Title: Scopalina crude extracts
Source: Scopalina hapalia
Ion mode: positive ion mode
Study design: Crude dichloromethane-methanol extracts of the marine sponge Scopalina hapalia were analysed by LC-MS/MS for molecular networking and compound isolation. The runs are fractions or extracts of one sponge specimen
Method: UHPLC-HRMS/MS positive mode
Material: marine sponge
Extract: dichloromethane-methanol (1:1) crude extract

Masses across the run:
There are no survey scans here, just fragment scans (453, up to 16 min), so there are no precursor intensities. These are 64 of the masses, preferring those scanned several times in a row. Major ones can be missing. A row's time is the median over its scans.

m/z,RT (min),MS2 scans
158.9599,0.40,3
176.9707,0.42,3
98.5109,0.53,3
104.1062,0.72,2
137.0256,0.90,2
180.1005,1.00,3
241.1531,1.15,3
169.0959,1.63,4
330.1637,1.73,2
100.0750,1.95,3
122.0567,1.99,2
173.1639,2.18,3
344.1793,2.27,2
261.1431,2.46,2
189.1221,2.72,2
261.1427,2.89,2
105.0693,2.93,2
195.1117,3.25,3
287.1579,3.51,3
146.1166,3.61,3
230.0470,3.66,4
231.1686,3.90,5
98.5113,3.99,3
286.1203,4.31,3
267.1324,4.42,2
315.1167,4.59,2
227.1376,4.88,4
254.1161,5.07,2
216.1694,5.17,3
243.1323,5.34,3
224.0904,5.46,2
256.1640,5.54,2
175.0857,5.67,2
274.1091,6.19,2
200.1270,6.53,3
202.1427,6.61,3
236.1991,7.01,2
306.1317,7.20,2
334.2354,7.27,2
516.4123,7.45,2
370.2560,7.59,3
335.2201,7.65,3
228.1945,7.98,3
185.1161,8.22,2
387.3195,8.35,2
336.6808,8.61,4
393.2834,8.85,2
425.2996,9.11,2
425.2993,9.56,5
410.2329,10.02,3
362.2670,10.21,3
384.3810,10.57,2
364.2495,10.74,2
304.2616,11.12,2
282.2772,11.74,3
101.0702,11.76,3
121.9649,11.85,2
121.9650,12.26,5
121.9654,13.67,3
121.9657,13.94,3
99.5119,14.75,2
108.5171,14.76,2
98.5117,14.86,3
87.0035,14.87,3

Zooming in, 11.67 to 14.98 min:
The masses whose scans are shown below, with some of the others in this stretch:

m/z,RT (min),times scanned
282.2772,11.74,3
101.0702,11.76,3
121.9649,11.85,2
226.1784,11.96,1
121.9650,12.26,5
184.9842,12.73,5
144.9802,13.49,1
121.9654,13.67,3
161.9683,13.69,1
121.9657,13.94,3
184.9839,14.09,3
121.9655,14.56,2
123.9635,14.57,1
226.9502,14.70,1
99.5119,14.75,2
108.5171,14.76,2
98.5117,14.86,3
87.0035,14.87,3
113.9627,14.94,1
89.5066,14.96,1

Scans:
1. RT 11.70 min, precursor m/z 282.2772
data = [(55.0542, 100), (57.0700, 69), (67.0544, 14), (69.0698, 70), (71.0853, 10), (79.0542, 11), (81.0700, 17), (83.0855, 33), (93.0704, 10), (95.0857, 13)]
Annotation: Composition C18H36NO+; not identified further. Confidence 1.00. Likely class: Fatty Acyls.
Peaks: 55.0542 C4H7+ | 57.0700 C4H9+ | 67.0544 C5H7+ | 69.0698 C5H9+ | 71.0853 C5H11+ | 79.0542 C6H7+ | 81.0700 C6H9+ | 83.0855 C6H11+ loss of C12H25NO | 93.0704 C7H9+ | 95.0857 C7H11+ loss of C11H25NO

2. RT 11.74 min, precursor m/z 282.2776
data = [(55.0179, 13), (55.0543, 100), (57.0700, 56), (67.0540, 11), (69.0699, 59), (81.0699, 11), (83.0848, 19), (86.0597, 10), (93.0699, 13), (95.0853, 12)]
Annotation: Ion C18H36NO+, likely [M+H]+ of C18H35NO; structure open. Confidence 0.91. Likely class: Fatty Acyls.
Peaks: 55.0179 C3H3O+ | 55.0543 C4H7+ | 57.0700 C4H9+ | 67.0540 C5H7+ | 69.0699 C5H9+ | 81.0699 C6H9+ | 83.0848 C6H11+ loss of C12H25NO | 86.0597 C4H8NO+ loss of C14H28 | 93.0699 C7H9+ | 95.0853 C7H11+ loss of C11H25NO

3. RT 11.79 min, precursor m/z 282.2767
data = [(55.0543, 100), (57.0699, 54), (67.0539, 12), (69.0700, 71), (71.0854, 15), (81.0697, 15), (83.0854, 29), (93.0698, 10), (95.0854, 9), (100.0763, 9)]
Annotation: Composition C18H36NO+; not identified further. Confidence 1.00. Likely class: Fatty Acyls.
Peaks: 55.0543 C4H7+ | 57.0699 C4H9+ | 67.0539 C5H7+ | 69.0700 C5H9+ | 71.0854 C5H11+ | 81.0697 C6H9+ | 83.0854 C6H11+ loss of C12H25NO | 93.0698 C7H9+ | 95.0854 C7H11+ loss of C11H25NO | 100.0763 C5H10NO+ loss of C13H26

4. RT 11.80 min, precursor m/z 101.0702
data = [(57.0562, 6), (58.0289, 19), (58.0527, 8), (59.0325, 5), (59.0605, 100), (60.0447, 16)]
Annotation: Composition C4H9N2O+; not identified further. Confidence 0.95.
Peaks: 58.0289 C2H4NO+ loss of C2H5N | 59.0605 C2H7N2+ loss of C2H2O | 60.0447 C2H6NO+ loss of C2H3N

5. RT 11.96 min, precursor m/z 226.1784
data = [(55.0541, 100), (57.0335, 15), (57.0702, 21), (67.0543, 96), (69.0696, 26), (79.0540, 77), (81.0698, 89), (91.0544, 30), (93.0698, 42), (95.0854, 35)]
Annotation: Composition C13H24NO2+; not identified further. Confidence 1.00.
Peaks: 55.0541 C4H7+ loss of C9H17NO2 | 57.0335 C3H5O+ loss of C10H19NO | 57.0702 C4H9+ loss of C9H15NO2 | 67.0543 C5H7+ loss of C8H17NO2 | 69.0696 C5H9+ loss of C8H15NO2 | 79.0540 C6H7+ loss of C7H17NO2 | 81.0698 C6H9+ loss of C7H15NO2 | 91.0544 C7H7+ | 93.0698 C7H9+ loss of C6H15NO2 | 95.0854 C7H11+ loss of C6H13NO2

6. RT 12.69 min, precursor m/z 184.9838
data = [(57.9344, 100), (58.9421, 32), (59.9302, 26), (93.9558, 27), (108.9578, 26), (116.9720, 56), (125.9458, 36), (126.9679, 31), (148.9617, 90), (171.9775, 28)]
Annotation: Likely inorganic or metal-containing ion. Confidence 0.80.

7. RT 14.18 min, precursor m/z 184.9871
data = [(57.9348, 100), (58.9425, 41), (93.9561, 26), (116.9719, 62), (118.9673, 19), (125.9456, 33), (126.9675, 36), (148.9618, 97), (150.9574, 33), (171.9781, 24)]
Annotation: Likely inorganic or metal-containing ion. Confidence 0.80.

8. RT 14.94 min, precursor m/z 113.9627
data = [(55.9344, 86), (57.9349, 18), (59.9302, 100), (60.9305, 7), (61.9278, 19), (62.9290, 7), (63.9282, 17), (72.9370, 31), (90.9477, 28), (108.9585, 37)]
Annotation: Likely inorganic or metal-containing ion. Confidence 0.80.

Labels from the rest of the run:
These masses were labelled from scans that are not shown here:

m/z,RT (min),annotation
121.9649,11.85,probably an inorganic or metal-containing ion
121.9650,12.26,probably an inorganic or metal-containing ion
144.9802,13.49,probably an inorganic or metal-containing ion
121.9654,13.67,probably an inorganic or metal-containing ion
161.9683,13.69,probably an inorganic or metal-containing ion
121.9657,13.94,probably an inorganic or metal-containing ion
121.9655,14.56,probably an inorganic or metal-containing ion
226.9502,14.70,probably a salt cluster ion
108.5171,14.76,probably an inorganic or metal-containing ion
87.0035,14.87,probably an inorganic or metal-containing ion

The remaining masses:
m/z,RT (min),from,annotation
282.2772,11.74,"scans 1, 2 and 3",probably C18H35NO [M+H]+
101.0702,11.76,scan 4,C4H9N2O+
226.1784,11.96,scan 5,C13H24NO2+
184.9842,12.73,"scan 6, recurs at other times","probably an inorganic or metal-containing ion (perhaps background, or a peak's tail)"
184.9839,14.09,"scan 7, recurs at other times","probably an inorganic or metal-containing ion (perhaps background, or a peak's tail)"
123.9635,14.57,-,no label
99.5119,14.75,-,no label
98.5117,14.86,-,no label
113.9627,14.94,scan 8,probably an inorganic or metal-containing ion
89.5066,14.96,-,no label